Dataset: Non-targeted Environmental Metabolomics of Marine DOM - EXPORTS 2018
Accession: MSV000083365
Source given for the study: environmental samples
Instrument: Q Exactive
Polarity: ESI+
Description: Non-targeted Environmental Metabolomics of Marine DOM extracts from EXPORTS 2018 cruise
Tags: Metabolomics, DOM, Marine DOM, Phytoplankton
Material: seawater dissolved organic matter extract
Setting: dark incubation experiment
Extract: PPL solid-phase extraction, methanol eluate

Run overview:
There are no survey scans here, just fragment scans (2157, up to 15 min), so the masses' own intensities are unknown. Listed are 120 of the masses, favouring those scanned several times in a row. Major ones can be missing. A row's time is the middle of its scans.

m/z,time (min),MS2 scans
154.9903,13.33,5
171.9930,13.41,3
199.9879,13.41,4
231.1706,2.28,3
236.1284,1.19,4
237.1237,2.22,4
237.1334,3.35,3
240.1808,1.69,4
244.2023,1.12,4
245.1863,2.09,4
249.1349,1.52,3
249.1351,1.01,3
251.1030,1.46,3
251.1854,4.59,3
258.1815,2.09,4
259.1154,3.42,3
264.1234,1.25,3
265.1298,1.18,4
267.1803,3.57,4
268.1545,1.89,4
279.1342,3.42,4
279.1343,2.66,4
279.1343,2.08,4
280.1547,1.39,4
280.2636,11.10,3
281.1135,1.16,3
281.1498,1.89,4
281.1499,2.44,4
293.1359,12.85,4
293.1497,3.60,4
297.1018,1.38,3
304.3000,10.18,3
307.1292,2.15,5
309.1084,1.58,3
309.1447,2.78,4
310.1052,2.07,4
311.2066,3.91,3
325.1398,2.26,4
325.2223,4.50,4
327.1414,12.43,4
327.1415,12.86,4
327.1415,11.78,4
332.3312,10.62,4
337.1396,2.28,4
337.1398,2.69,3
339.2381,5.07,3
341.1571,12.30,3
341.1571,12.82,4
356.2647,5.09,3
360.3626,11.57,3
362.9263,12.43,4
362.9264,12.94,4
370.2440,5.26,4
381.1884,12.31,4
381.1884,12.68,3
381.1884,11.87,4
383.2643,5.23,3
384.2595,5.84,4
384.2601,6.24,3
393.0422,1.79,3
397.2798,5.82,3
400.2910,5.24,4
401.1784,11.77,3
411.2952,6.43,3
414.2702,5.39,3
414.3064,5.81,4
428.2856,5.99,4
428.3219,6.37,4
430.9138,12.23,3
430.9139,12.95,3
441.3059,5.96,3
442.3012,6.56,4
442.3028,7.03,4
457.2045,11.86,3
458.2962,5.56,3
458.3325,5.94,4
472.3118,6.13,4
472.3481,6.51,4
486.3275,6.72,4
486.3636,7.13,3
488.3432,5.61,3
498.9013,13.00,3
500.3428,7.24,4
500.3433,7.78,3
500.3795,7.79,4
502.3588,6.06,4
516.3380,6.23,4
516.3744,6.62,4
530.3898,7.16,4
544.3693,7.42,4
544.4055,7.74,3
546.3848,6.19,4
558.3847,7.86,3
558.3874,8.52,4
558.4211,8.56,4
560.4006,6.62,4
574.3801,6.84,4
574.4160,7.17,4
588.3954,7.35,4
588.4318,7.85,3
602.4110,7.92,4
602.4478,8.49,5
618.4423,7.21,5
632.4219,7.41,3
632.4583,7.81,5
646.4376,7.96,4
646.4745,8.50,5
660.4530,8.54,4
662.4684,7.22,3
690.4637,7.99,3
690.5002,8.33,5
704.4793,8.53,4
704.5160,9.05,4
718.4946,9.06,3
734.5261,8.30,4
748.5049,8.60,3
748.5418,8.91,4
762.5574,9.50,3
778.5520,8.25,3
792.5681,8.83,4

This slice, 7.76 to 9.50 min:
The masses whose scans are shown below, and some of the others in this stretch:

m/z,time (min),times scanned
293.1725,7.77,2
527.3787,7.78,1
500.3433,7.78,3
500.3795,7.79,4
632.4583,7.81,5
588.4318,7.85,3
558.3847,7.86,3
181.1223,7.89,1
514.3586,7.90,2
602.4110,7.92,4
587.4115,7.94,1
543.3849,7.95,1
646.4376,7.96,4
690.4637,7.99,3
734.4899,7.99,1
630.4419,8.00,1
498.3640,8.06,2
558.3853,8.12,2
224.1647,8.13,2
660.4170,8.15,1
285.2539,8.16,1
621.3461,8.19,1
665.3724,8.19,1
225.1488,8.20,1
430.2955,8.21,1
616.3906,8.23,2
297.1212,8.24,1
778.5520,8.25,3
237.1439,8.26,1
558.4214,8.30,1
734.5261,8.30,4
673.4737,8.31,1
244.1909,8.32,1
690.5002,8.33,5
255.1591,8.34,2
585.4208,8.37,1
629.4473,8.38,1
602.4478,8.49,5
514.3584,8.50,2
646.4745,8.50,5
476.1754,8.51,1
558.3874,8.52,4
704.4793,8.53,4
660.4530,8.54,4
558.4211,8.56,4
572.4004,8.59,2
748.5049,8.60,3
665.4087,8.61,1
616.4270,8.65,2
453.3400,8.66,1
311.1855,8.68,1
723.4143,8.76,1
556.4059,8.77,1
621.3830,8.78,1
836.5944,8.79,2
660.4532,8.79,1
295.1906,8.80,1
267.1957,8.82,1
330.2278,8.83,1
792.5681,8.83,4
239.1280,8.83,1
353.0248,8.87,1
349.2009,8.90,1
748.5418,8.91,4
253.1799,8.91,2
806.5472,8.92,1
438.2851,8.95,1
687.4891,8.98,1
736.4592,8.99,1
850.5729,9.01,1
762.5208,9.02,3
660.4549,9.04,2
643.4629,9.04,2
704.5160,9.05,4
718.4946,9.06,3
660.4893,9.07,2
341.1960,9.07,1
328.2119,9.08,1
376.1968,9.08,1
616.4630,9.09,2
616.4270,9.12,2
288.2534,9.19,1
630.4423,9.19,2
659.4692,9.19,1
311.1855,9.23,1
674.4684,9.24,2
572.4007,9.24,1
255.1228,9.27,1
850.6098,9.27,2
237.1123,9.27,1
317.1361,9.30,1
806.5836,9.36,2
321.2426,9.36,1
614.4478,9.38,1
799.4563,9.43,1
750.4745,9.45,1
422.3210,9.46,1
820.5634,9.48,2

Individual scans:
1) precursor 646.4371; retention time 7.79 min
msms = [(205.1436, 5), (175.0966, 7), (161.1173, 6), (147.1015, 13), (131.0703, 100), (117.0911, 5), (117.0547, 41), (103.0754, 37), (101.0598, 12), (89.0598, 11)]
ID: Ion C30H64NO13+, likely [M+NH4]+ of C30H60O13; structure open. Likely class: Carboxylic acids and derivatives.
Peak assignments:
  205.1436 = C10H21O4+
  175.0966 = C8H15O4+
  161.1173 = C8H17O3+
  147.1015 = C7H15O3+
  131.0703 = C6H11O3+
  117.0911 = C6H13O2+
  117.0547 = C5H9O3+
  103.0754 = C5H11O2+
  101.0598 = C5H9O2+
  89.0598 = C4H9O2+

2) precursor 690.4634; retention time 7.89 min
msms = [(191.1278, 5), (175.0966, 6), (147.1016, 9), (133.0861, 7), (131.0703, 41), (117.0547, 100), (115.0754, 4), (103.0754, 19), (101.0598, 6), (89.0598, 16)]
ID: Ion C32H68NO14+, likely [M+NH4]+ of C32H64O14; structure open. Likely class: Carboxylic acids and derivatives.
Peak assignments:
  191.1278 = C9H19O4+
  175.0966 = C8H15O4+
  147.1016 = C7H15O3+
  133.0861 = C6H13O3+
  131.0703 = C6H11O3+
  117.0547 = C5H9O3+
  115.0754 = C6H11O2+
  103.0754 = C5H11O2+
  101.0598 = C5H9O2+
  89.0598 = C4H9O2+

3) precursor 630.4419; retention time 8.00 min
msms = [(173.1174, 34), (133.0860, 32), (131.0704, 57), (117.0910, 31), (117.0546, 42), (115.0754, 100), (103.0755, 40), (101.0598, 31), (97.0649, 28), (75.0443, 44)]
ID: Ion C30H64NO12+, likely [M+NH4]+ of C30H60O12; structure open.
Peak assignments:
  173.1174 = C9H17O3+
  133.0860 = C6H13O3+
  131.0704 = C6H11O3+
  117.0910 = C6H13O2+
  117.0546 = C5H9O3+
  115.0754 = C6H11O2+
  103.0755 = C5H11O2+
  101.0598 = C5H9O2+
  97.0649 = C6H9O+
  75.0443 = C3H7O2+

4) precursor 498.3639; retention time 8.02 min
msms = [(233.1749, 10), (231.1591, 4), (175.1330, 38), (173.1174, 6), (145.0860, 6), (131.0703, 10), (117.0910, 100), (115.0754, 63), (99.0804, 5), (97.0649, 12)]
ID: Ion C24H52NO9+, likely [M+NH4]+ of C24H48O9; structure open.
Peak assignments:
  233.1749 = C12H25O4+
  231.1591 = C12H23O4+
  175.1330 = C9H19O3+
  173.1174 = C9H17O3+
  145.0860 = C7H13O3+
  131.0703 = C6H11O3+
  117.0910 = C6H13O2+
  115.0754 = C6H11O2+
  99.0804 = C6H11O+
  97.0649 = C6H9O+

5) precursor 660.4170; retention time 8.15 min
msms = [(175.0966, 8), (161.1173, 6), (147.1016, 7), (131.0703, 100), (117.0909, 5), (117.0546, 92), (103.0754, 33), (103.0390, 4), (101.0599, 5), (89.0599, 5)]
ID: Ion C30H62NO14+, likely [M+NH4]+ of C30H58O14; structure open.
Peak assignments:
  175.0966 = C8H15O4+
  161.1173 = C8H17O3+
  147.1016 = C7H15O3+
  131.0703 = C6H11O3+
  117.0909 = C6H13O2+
  117.0546 = C5H9O3+
  103.0754 = C5H11O2+
  103.0390 = C4H7O3+
  101.0599 = C5H9O2+
  89.0599 = C4H9O2+

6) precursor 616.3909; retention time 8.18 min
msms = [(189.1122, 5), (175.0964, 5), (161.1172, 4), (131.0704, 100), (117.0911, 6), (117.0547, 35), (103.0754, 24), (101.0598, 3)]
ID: Ion C28H58NO13+, likely [M+NH4]+ of C28H54O13; structure open.
Peak assignments:
  189.1122 = C9H17O4+
  175.0964 = C8H15O4+
  131.0704 = C6H11O3+
  117.0911 = C6H13O2+
  117.0547 = C5H9O3+
  103.0754 = C5H11O2+

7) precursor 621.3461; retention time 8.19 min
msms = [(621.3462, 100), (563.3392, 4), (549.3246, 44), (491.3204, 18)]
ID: Appears at about the same time as scan 6, and together they fit one molecule, C28H54O13, as [M+NH4]+ there and [M+Na]+ here. The ion is then C28H54NaO13+.
Peak assignments:
  621.3462 = C28H54NaO13+ (precursor)
  563.3392 = C26H52NaO11+
  549.3246 = C25H50NaO11+

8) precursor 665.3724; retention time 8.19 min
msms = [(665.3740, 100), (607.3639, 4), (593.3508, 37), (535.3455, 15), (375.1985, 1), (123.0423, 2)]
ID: Comes out with scan 5, and together they fit one molecule, C30H58O14, as [M+NH4]+ there and [M+Na]+ here. The ion is then C30H58NaO14+.
Peak assignments:
  665.3740 = C30H58NaO14+ (precursor)
  593.3508 = C27H54NaO12+
  535.3455 = C25H52NaO10+
  123.0423 = C5H8NaO2+

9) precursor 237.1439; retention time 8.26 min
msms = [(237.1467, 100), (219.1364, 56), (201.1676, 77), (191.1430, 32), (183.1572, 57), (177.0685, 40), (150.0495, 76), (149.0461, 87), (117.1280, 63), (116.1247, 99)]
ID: Precursor loses HCl to 201.1676. No formula scored well. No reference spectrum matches.

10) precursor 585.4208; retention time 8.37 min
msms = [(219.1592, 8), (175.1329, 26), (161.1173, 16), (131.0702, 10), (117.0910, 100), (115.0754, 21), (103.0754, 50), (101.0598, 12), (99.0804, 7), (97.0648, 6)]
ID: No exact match. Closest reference: PPG (9), CC(O)COC(C)COC(C)COC(C)COC(C)COC(C)COC(C)COC(C)COC(C)CO ([M+H]+ 541.3946), shifted by +44.0262 (+C2H4O). 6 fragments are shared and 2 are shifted. Likely C29H60O11, observed as [M+H]+. The scaffold is a hypothesis.
Peak assignments:
  219.1592 = C11H23O4+
  175.1329 = C9H19O3+
  161.1173 = C8H17O3+
  117.0910 = C6H13O2+
  115.0754 = C6H11O2+
  103.0754 = C5H11O2+
  101.0598 = C5H9O2+
  99.0804 = C6H11O+

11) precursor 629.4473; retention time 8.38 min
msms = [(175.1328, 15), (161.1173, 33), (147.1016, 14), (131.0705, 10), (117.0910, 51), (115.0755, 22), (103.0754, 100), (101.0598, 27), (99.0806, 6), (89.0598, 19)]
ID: Ion C31H65O12+, likely [M+H]+ of C31H64O12; structure open.
Peak assignments:
  175.1328 = C9H19O3+
  161.1173 = C8H17O3+
  147.1016 = C7H15O3+
  131.0705 = C6H11O3+
  117.0910 = C6H13O2+
  115.0755 = C6H11O2+
  103.0754 = C5H11O2+
  101.0598 = C5H9O2+
  99.0806 = C6H11O+
  89.0598 = C4H9O2+
Possible structures for C31H64O12 [M+H]+ (probability):
  COCC(O)COC(C)COC(C)COC(C)COC(C)COC(C)COC(C)COC(C)COC(C)COC(C)CO 0.16
  COCCOCCOCCOC(C)COC(C)COC(C)COC(C)COC(C)COC(C)COC(C)COCCOC (in silico) 0.04
  other 0.80

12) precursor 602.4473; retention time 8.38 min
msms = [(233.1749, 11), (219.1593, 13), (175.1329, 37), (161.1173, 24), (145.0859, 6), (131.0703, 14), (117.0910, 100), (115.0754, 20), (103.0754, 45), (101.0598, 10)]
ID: Ion C29H64NO11+, likely [M+NH4]+ of C29H60O11; structure open.
Peak assignments:
  233.1749 = C12H25O4+
  219.1593 = C11H23O4+
  175.1329 = C9H19O3+
  161.1173 = C8H17O3+
  145.0859 = C7H13O3+
  131.0703 = C6H11O3+
  117.0910 = C6H13O2+
  115.0754 = C6H11O2+
  103.0754 = C5H11O2+
  101.0598 = C5H9O2+

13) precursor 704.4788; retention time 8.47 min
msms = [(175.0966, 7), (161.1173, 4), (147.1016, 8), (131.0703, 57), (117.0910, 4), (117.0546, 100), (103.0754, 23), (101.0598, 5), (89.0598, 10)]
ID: Ion C33H70NO14+, likely [M+NH4]+ of C33H66O14; structure open. Likely class: Carboxylic acids and derivatives.
Peak assignments:
  175.0966 = C8H15O4+
  161.1173 = C8H17O3+
  147.1016 = C7H15O3+
  131.0703 = C6H11O3+
  117.0546 = C5H9O3+
  103.0754 = C5H11O2+
  101.0598 = C5H9O2+
  89.0598 = C4H9O2+

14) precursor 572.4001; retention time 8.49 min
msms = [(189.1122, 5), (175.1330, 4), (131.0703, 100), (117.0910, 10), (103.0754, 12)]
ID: Ion C27H58NO11+, likely [M+NH4]+ of C27H54O11; structure open. Likely class: Organooxygen compounds.
Peak assignments:
  189.1122 = C9H17O4+
  175.1330 = C9H19O3+
  131.0703 = C6H11O3+
  117.0910 = C6H13O2+
  103.0754 = C5H11O2+
Possible structures for C27H54O11 [M+NH4]+ (probability):
  CC(O)COC(C)COC(C)COC(C)COC(C)COC(C)COC(C)COC(C)COC(C)C(=O)O (in silico) 0.21
  CC(O)COC(C)COC(C)COC(C)C(=O)OC(C)COC(C)COC(C)COC(C)COC(C)CO 0.06
  CC(O)COC(C)COC(C)COC(C)COC(C)COC(C)COC(C)COC(C)COCCC(=O)O 0.04
  other 0.69

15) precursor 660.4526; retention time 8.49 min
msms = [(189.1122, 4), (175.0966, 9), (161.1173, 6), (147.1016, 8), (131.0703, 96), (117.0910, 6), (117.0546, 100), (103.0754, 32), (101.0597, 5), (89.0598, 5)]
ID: Ion C31H66NO13+, likely [M+NH4]+ of C31H62O13; structure open.
Peak assignments:
  175.0966 = C8H15O4+
  161.1173 = C8H17O3+
  147.1016 = C7H15O3+
  131.0703 = C6H11O3+
  117.0910 = C6H13O2+
  117.0546 = C5H9O3+
  103.0754 = C5H11O2+
  101.0597 = C5H9O2+
  89.0598 = C4H9O2+

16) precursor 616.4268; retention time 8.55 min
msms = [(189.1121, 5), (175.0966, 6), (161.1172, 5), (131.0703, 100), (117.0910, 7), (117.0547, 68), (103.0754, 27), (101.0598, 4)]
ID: Ion C29H62NO12+, likely [M+NH4]+ of C29H58O12; structure open.
Peak assignments:
  189.1121 = C9H17O4+
  175.0966 = C8H15O4+
  161.1172 = C8H17O3+
  131.0703 = C6H11O3+
  117.0910 = C6H13O2+
  117.0547 = C5H9O3+
  103.0754 = C5H11O2+

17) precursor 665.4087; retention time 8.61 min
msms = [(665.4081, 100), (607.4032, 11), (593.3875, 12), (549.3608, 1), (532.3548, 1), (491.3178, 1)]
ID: Appears at about the same time as scan 15, and together they fit one molecule, C31H62O13, as [M+NH4]+ there and [M+Na]+ here. So this ion is probably C31H62NaO13+.
Peak assignments:
  665.4081 = C31H62NaO13+ (precursor)
  607.4032 = C29H60NaO11+
  593.3875 = C28H58NaO11+
  549.3608 = C26H54NaO10+

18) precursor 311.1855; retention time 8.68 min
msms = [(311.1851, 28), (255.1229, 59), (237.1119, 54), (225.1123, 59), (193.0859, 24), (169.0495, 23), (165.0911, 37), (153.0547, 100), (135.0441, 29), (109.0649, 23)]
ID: The ion is C17H27O5+.
Peak assignments:
  311.1851 = C17H27O5+ (precursor)
  255.1229 = C13H19O5+
  237.1119 = C13H17O4+
  225.1123 = C12H17O4+
  193.0859 = C11H13O3+
  169.0495 = C8H9O4+
  165.0911 = C10H13O2+
  153.0547 = C8H9O3+
  135.0441 = C8H7O2+
  109.0649 = C7H9O+

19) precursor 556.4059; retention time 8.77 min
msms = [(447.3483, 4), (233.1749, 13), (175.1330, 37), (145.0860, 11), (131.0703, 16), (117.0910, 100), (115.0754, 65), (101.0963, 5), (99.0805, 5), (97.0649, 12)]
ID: Ion C27H58NO10+, likely [M+NH4]+ of C27H54O10; structure open.
Peak assignments:
  233.1749 = C12H25O4+
  175.1330 = C9H19O3+
  145.0860 = C7H13O3+
  131.0703 = C6H11O3+
  117.0910 = C6H13O2+
  115.0754 = C6H11O2+
  101.0963 = C6H13O+
  99.0805 = C6H11O+
  97.0649 = C6H9O+

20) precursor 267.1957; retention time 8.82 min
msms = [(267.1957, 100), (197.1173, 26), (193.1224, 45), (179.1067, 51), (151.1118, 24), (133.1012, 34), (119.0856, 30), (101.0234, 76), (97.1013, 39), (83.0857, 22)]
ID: The ion is C16H27O3+.
Peak assignments:
  267.1957 = C16H27O3+ (precursor)
  197.1173 = C11H17O3+
  193.1224 = C12H17O2+
  179.1067 = C11H15O2+
  151.1118 = C10H15O+
  133.1012 = C10H13+
  119.0856 = C9H11+
  101.0234 = C4H5O3+
  97.1013 = C7H13+
  83.0857 = C6H11+

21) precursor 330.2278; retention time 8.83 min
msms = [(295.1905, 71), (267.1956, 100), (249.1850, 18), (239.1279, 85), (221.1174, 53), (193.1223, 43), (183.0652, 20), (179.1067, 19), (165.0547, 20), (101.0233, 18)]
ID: Ion C17H32NO5+, likely [M+NH4]+ of C17H28O5; structure open.
Peak assignments:
  295.1905 = C17H27O4+
  267.1956 = C16H27O3+
  249.1850 = C16H25O2+
  179.1067 = C11H15O2+
  165.0547 = C9H9O3+
  101.0233 = C4H5O3+

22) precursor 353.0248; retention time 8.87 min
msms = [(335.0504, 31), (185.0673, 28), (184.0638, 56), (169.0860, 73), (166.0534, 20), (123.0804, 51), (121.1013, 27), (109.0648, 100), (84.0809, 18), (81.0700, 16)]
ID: Small ions: 123.0804 C8H11O+, 121.1013 C9H13+, 109.0648 C7H9O+, 84.0809 C5H10N+, 81.0700 C6H9+. Commonly read as 84.0809 (lysine or pipecolate immonium), though other structures fit. No formula scored well. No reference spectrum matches.

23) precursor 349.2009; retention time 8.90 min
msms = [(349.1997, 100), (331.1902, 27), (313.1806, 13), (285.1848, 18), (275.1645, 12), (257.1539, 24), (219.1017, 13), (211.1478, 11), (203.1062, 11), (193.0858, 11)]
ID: Ion C20H29O5+, likely [M+H]+ of C20H28O5; structure open.
Peak assignments:
  349.1997 = C20H29O5+ (precursor)
  331.1902 = C20H27O4+
  313.1806 = C20H25O3+
  285.1848 = C19H25O2+
  275.1645 = C17H23O3+
  257.1539 = C17H21O2+
  219.1017 = C13H15O3+
  211.1478 = C16H19+
  203.1062 = C13H15O2+
  193.0858 = C11H13O3+

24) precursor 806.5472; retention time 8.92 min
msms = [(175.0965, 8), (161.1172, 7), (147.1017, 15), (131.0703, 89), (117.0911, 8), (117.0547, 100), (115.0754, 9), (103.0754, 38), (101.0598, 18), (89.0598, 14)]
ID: Small ions: 161.1172 C8H17O3+, 147.1017 C7H15O3+, 131.0703 C6H11O3+, 117.0911 C6H13O2+, 117.0547 C5H9O3+, 115.0754 C6H11O2+, 103.0754 C5H11O2+, 101.0598 C5H9O2+, 89.0598 C4H9O2+. No formula scored well. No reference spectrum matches.

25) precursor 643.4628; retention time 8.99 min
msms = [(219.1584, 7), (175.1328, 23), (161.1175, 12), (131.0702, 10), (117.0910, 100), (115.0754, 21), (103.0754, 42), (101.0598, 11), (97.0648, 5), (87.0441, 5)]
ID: Ion C32H67O12+, likely [M+H]+ of C32H66O12; structure open.
Peak assignments:
  219.1584 = C11H23O4+
  175.1328 = C9H19O3+
  161.1175 = C8H17O3+
  131.0702 = C6H11O3+
  117.0910 = C6H13O2+
  115.0754 = C6H11O2+
  103.0754 = C5H11O2+
  101.0598 = C5H9O2+
  97.0648 = C6H9O+
  87.0441 = C4H7O2+
Possible structures for C32H66O12 [M+H]+ (probability):
  CCOCC(O)COC(C)COC(C)COC(C)COC(C)COC(C)COC(C)COC(C)COC(C)COC(C)CO 0.10
  CC(O)COC(C)COC(C)COC(C)COC(C)COC(C)COC(C)COC(C)COC(C)COC(C)COCCO (in silico) 0.09
  CC(CO)OCC(C)OCC(C)OCC(C)OCC(C)OCC(C)OCC(C)OCC(C)OCC(C)OCC(C)OCCO (in silico) 0.05
  other 0.76

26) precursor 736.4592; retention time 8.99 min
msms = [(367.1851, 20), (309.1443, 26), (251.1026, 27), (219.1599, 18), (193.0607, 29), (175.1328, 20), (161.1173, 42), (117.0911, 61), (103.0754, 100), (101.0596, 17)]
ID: Small ions: 161.1173 C8H17O3+, 117.0911 C6H13O2+, 103.0754 C5H11O2+, 101.0596 C5H9O2+. No formula scored well. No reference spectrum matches.

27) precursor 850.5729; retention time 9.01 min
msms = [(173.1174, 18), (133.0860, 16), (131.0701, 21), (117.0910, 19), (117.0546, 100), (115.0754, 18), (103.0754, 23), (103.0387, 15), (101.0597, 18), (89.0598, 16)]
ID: Small ions: 173.1174 C9H17O3+, 133.0860 C6H13O3+, 131.0701 C6H11O3+, 117.0910 C6H13O2+, 117.0546 C5H9O3+, 115.0754 C6H11O2+, 103.0754 C5H11O2+, 103.0387 C4H7O3+, 101.0597 C5H9O2+, 89.0598 C4H9O2+. Commonly read as 133.0860 (polyethylene glycol unit), 89.0598 (polyethylene glycol unit), though other structures fit. No formula scored well. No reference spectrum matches.

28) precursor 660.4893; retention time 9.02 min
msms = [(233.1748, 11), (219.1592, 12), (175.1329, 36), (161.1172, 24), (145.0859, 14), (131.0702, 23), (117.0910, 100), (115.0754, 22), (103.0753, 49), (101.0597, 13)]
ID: Comes out with scan 25, and the two masses fit one molecule, C32H66O12, as [M+H]+ there and [M+NH4]+ here. So this ion is probably C32H70NO12+.
Peak assignments:
  233.1748 = C12H25O4+
  219.1592 = C11H23O4+
  175.1329 = C9H19O3+
  161.1172 = C8H17O3+
  145.0859 = C7H13O3+
  131.0702 = C6H11O3+
  117.0910 = C6H13O2+
  115.0754 = C6H11O2+
  103.0753 = C5H11O2+
  101.0597 = C5H9O2+
Possible structures for C32H66O12 [M+NH4]+ (probability):
  CC(O)COC(C)COC(C)COC(C)COC(C)COC(C)COC(C)COC(C)COC(C)COC(C)COCCO (in silico) 0.08
  CC(CO)OCC(C)OCC(C)OCC(C)OCC(C)OCC(C)OCC(C)OCC(C)OCC(C)OCC(C)OCCO (in silico) 0.06
  CCOCC(O)COC(C)COC(C)COC(C)COC(C)COC(C)COC(C)COC(C)COC(C)COC(C)CO 0.04
  other 0.82

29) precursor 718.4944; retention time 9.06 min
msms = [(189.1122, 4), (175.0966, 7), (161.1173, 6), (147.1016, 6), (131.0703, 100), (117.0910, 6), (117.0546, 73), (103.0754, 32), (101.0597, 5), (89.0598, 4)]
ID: Ion C34H72NO14+, likely [M+NH4]+ of C34H68O14; structure open.
Peak assignments:
  175.0966 = C8H15O4+
  161.1173 = C8H17O3+
  147.1016 = C7H15O3+
  131.0703 = C6H11O3+
  117.0910 = C6H13O2+
  117.0546 = C5H9O3+
  103.0754 = C5H11O2+
  101.0597 = C5H9O2+

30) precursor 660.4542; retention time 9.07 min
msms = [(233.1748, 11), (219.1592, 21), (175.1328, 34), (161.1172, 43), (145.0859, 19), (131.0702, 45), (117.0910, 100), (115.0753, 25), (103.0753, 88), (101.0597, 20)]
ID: Ion C31H66NO13+, likely [M+NH4]+ of C31H62O13; structure open. This scan alone may not settle the call.
Peak assignments:
  233.1748 = C12H25O4+
  219.1592 = C11H23O4+
  175.1328 = C9H19O3+
  161.1172 = C8H17O3+
  145.0859 = C7H13O3+
  131.0702 = C6H11O3+
  117.0910 = C6H13O2+
  115.0753 = C6H11O2+
  103.0753 = C5H11O2+
  101.0597 = C5H9O2+

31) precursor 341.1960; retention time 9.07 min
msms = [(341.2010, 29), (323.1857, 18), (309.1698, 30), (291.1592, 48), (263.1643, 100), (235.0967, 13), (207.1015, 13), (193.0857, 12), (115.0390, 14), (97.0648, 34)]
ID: The ion is C18H29O6+.
Peak assignments:
  323.1857 = C18H27O5+
  309.1698 = C17H25O5+
  291.1592 = C17H23O4+
  263.1643 = C16H23O3+
  207.1015 = C12H15O3+
  193.0857 = C11H13O3+
  115.0390 = C5H7O3+
  97.0648 = C6H9O+

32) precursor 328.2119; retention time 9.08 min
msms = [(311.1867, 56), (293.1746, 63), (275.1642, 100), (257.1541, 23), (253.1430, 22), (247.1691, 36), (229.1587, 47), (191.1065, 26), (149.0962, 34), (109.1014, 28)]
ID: Ion C17H30NO5+, likely [M+NH4]+ of C17H26O5; structure open.
Peak assignments:
  293.1746 = C17H25O4+
  275.1642 = C17H23O3+
  257.1541 = C17H21O2+
  253.1430 = C14H21O4+
  247.1691 = C16H23O2+
  229.1587 = C16H21O+
  149.0962 = C10H13O+
  109.1014 = C8H13+

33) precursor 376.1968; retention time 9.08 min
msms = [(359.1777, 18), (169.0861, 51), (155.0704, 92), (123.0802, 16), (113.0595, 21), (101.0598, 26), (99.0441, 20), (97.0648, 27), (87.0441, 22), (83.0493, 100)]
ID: Ion C17H30NO8+, likely [M+NH4]+ of C17H26O8; structure open.
Peak assignments:
  169.0861 = C9H13O3+
  155.0704 = C8H11O3+
  123.0802 = C8H11O+
  113.0595 = C6H9O2+
  101.0598 = C5H9O2+
  99.0441 = C5H7O2+
  97.0648 = C6H9O+
  87.0441 = C4H7O2+
  83.0493 = C5H7O+
Possible structures for C17H26O8 [M+NH4]+ (probability):
  CC1CCC(=O)OC(C)CC(=O)OC(C)CC(=O)OC(C)CC(=O)O1 (in silico) 0.13
  other 0.87

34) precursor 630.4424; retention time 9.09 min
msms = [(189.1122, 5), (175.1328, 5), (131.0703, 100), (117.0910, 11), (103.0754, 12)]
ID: Ion C30H64NO12+, likely [M+NH4]+ of C30H60O12; structure open.
Peak assignments:
  189.1122 = C9H17O4+
  175.1328 = C9H19O3+
  131.0703 = C6H11O3+
  117.0910 = C6H13O2+
  103.0754 = C5H11O2+
Possible structures for C30H60O12 [M+NH4]+ (probability):
  CC(O)COC(C)COC(C)COC(C)COC(C)COC(C)COC(C)COC(C)COC(C)COC(C)C(=O)O (in silico) 0.09
  CC(O)COC(C)COC(C)COC(C)COC(C)COC(C)COC(C)COC(C)COC(C)COCCC(=O)O 0.06
  other 0.85

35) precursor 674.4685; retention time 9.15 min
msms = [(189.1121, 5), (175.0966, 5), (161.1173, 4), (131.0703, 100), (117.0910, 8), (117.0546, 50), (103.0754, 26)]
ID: Ion C32H68NO13+, likely [M+NH4]+ of C32H64O13; structure open.
Peak assignments:
  189.1121 = C9H17O4+
  175.0966 = C8H15O4+
  161.1173 = C8H17O3+
  131.0703 = C6H11O3+
  117.0910 = C6H13O2+
  117.0546 = C5H9O3+
  103.0754 = C5H11O2+

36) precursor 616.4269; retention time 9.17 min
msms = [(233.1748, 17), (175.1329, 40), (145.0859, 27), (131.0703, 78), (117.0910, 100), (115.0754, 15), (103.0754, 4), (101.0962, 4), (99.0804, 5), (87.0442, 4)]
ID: Ion C29H62NO12+, likely [M+NH4]+ of C29H58O12; structure open.
Peak assignments:
  233.1748 = C12H25O4+
  175.1329 = C9H19O3+
  145.0859 = C7H13O3+
  131.0703 = C6H11O3+
  117.0910 = C6H13O2+
  115.0754 = C6H11O2+
  103.0754 = C5H11O2+
  101.0962 = C6H13O+
  99.0804 = C6H11O+
  87.0442 = C4H7O2+

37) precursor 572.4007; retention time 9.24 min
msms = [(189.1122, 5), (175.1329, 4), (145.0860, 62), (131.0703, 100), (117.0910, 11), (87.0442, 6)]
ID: Ion C27H58NO11+, likely [M+NH4]+ of C27H54O11; structure open.
Peak assignments:
  189.1122 = C9H17O4+
  175.1329 = C9H19O3+
  145.0860 = C7H13O3+
  131.0703 = C6H11O3+
  117.0910 = C6H13O2+
  87.0442 = C4H7O2+

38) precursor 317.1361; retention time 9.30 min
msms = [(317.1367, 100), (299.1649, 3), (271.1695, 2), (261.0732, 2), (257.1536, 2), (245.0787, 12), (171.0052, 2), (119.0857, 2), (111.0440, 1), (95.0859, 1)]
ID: Ion C16H22NaO5+, likely [M+Na]+ of C16H22O5; structure open. Likely class: Benzene and substituted derivatives.
Peak assignments:
  317.1367 = C16H22NaO5+ (precursor)
  261.0732 = C12H14NaO5+
  245.0787 = C12H14NaO4+
  119.0857 = C9H11+
  111.0440 = C6H7O2+
  95.0859 = C7H11+

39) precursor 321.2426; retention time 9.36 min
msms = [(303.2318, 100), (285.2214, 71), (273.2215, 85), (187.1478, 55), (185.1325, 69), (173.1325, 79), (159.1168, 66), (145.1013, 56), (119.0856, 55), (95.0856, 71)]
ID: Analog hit: 17beta-hydroxy-5beta-estran-3-one | CC12CCC3C4CCC(=O)CC4CCC3C1CCC2O | [M+H]+ | delta +44.0262 | +C2H4O. (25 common, 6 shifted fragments) Likely C20H32O3, observed as [M+H]+. The link is tentative.
Peak assignments:
  303.2318 = C20H31O2+
  285.2214 = C20H29O+
  187.1478 = C14H19+
  173.1325 = C13H17+
  159.1168 = C12H15+
  145.1013 = C11H13+
  119.0856 = C9H11+
  95.0856 = C7H11+

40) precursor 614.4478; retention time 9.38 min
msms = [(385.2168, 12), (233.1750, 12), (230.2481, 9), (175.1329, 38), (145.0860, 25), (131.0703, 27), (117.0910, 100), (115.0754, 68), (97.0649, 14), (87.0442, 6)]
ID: Ion C30H64NO11+, likely [M+NH4]+ of C30H60O11; structure open. Likely class: Organooxygen compounds.
Peak assignments:
  233.1750 = C12H25O4+
  230.2481 = C14H32NO+
  175.1329 = C9H19O3+
  145.0860 = C7H13O3+
  131.0703 = C6H11O3+
  117.0910 = C6H13O2+
  115.0754 = C6H11O2+
  97.0649 = C6H9O+
  87.0442 = C4H7O2+
Possible structures for C30H60O11 [M+NH4]+ (probability):
  CC(O)COC(C)COC(C)COC(C)COC(C)COC(C)COC(C)COC(C)COC(C)COCC1CO1 (in silico) 0.14
  CC(CO)OCC(C)OCC(C)OCC(C)OCC(C)OCC(C)OCC(C)OCC(C)OCC(C)OCC1CO1 (in silico) 0.03
  other 0.83

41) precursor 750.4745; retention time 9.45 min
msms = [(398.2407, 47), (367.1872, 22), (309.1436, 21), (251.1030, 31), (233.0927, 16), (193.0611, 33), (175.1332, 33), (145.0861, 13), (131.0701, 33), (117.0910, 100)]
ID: Small ions: 145.0861 C7H13O3+, 131.0701 C6H11O3+, 117.0910 C6H13O2+. No formula scored well. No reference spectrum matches.

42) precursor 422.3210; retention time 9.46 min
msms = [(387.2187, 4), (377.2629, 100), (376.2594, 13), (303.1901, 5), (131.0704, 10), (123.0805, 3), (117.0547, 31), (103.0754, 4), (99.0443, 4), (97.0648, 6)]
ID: Precursor loses C2H7N to 377.2629. Small ions: 131.0704 C6H11O3+, 117.0547 C5H9O3+, 97.0648 C6H9O+. No formula scored well. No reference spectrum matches.

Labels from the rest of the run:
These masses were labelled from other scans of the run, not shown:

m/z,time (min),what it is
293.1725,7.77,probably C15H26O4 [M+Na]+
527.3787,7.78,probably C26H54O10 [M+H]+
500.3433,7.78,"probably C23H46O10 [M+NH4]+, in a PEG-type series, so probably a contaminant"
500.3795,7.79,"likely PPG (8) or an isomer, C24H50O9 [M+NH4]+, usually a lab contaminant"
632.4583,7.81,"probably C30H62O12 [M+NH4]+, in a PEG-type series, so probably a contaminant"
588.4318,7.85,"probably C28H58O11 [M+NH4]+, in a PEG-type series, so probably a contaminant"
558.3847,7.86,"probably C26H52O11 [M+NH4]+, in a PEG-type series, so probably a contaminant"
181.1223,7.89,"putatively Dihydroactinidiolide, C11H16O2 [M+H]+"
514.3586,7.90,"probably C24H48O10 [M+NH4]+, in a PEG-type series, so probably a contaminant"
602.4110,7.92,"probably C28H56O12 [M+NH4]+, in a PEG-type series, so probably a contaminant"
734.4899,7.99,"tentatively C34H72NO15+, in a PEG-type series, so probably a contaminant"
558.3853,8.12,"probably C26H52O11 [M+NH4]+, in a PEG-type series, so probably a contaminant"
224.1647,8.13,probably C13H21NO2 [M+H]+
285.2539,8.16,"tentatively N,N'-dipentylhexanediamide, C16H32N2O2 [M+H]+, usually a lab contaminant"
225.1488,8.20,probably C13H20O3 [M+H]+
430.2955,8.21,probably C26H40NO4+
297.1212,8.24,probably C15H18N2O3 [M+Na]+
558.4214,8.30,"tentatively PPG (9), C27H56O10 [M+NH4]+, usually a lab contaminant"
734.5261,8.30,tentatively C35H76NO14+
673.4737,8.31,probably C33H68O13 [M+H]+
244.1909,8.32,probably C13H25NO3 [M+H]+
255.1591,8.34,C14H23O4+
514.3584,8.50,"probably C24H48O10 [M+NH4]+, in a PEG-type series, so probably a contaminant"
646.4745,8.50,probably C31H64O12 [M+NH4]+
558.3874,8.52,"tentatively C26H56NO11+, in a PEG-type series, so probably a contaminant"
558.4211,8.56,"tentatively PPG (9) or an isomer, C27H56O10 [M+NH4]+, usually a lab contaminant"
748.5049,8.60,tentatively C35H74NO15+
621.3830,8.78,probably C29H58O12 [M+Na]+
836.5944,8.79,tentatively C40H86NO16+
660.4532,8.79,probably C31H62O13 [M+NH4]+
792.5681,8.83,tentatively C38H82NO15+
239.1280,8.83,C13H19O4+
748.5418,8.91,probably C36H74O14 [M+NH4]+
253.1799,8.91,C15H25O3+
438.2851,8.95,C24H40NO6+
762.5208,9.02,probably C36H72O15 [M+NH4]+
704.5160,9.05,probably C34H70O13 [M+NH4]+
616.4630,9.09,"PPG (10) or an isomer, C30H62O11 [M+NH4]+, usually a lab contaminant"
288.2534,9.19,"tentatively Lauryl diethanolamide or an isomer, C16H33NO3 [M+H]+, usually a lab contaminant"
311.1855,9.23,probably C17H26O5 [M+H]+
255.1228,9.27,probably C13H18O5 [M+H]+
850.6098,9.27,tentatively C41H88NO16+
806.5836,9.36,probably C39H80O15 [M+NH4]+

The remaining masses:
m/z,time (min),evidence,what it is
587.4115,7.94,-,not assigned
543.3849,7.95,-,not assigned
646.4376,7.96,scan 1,"probably C30H60O13 [M+NH4]+, in a PEG-type series, so probably a contaminant"
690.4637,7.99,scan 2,"probably C32H64O14 [M+NH4]+, in a PEG-type series, so probably a contaminant"
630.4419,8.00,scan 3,probably C30H60O12 [M+NH4]+
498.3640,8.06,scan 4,probably C24H48O9 [M+NH4]+
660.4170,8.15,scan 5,probably C30H58O14 [M+NH4]+
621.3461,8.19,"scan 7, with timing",probably [M+Na]+ of the molecule that gives 616.3906 (C28H54O13)
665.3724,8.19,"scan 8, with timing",probably [M+Na]+ of the molecule that gives 660.4170 (C30H58O14)
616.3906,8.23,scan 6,probably C28H54O13 [M+NH4]+
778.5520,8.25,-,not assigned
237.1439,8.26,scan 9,not assigned
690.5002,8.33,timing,probably [M+NH4]+ of the molecule that gives 673.4737 (C33H68O13)
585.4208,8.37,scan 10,probably C29H60O11 [M+H]+
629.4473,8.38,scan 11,probably C31H64O12 [M+H]+
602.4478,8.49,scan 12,probably C29H60O11 [M+NH4]+
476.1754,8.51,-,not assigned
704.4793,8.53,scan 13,probably C33H66O14 [M+NH4]+
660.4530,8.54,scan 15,probably C31H62O13 [M+NH4]+
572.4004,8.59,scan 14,probably C27H54O11 [M+NH4]+
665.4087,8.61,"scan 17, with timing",probably [M+Na]+ of the molecule that gives 660.4530 (C31H62O13)
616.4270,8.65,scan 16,probably C29H58O12 [M+NH4]+
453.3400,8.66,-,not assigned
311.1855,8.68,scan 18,C17H27O5+
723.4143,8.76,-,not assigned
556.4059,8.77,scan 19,probably C27H54O10 [M+NH4]+
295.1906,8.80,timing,probably [M+H-H2O]+ of the molecule that gives 330.2278 (C17H28O5)
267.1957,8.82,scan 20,C16H27O3+
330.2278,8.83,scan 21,probably C17H28O5 [M+NH4]+
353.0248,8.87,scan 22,not assigned
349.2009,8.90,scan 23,probably C20H28O5 [M+H]+
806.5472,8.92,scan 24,not assigned
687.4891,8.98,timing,probably [M+H]+ of the molecule that gives 704.5160 (C34H70O13)
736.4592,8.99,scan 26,not assigned
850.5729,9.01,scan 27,not assigned
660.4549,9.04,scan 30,probably C31H62O13 [M+NH4]+
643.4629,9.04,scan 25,probably C32H66O12 [M+H]+
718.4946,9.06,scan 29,probably C34H68O14 [M+NH4]+
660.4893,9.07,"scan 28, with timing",probably [M+NH4]+ of the molecule that gives 643.4629 (C32H66O12)
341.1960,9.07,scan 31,C18H29O6+
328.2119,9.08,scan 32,probably C17H26O5 [M+NH4]+
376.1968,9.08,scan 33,probably C17H26O8 [M+NH4]+
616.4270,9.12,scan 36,probably C29H58O12 [M+NH4]+
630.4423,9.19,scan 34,probably C30H60O12 [M+NH4]+
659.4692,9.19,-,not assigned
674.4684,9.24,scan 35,probably C32H64O13 [M+NH4]+
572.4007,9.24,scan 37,probably C27H54O11 [M+NH4]+
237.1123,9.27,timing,probably [M+H-H2O]+ of the molecule that gives 255.1228 (C13H18O5)
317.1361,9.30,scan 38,probably C16H22O5 [M+Na]+
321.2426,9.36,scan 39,probably C20H32O3 [M+H]+
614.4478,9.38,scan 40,probably C30H60O11 [M+NH4]+
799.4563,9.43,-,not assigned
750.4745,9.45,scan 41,not assigned
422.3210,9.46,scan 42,not assigned
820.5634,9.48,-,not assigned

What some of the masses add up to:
- At 8.15 min, 2 masses probably come from one molecule, C30H58O14: 660.4170 [M+NH4]+ and 665.3724 [M+Na]+.
- At 8.23 min, 2 masses probably come from one molecule, C28H54O13: 616.3906 [M+NH4]+ and 621.3461 [M+Na]+.
- At 8.31 min, 2 masses probably come from one molecule, C33H68O13: 673.4737 [M+H]+ and 690.5002 [M+NH4]+.
- At 8.54 min, 2 masses probably come from one molecule, C31H62O13: 660.4530 [M+NH4]+ and 665.4087 [M+Na]+.
- At 8.83 min, 2 masses probably come from one molecule, C17H28O5: 330.2278 [M+NH4]+ and 295.1906 [M+H-H2O]+.
- At 9.04 min, 2 masses probably come from one molecule, C32H66O12: 643.4629 [M+H]+ and 660.4893 [M+NH4]+.
- At 9.05 min, 2 masses probably come from one molecule, C34H70O13: 704.5160 [M+NH4]+ and 687.4891 [M+H]+.
- At 9.27 min, 2 masses probably come from one molecule, C13H18O5: 255.1228 [M+H]+ and 237.1123 [M+H-H2O]+.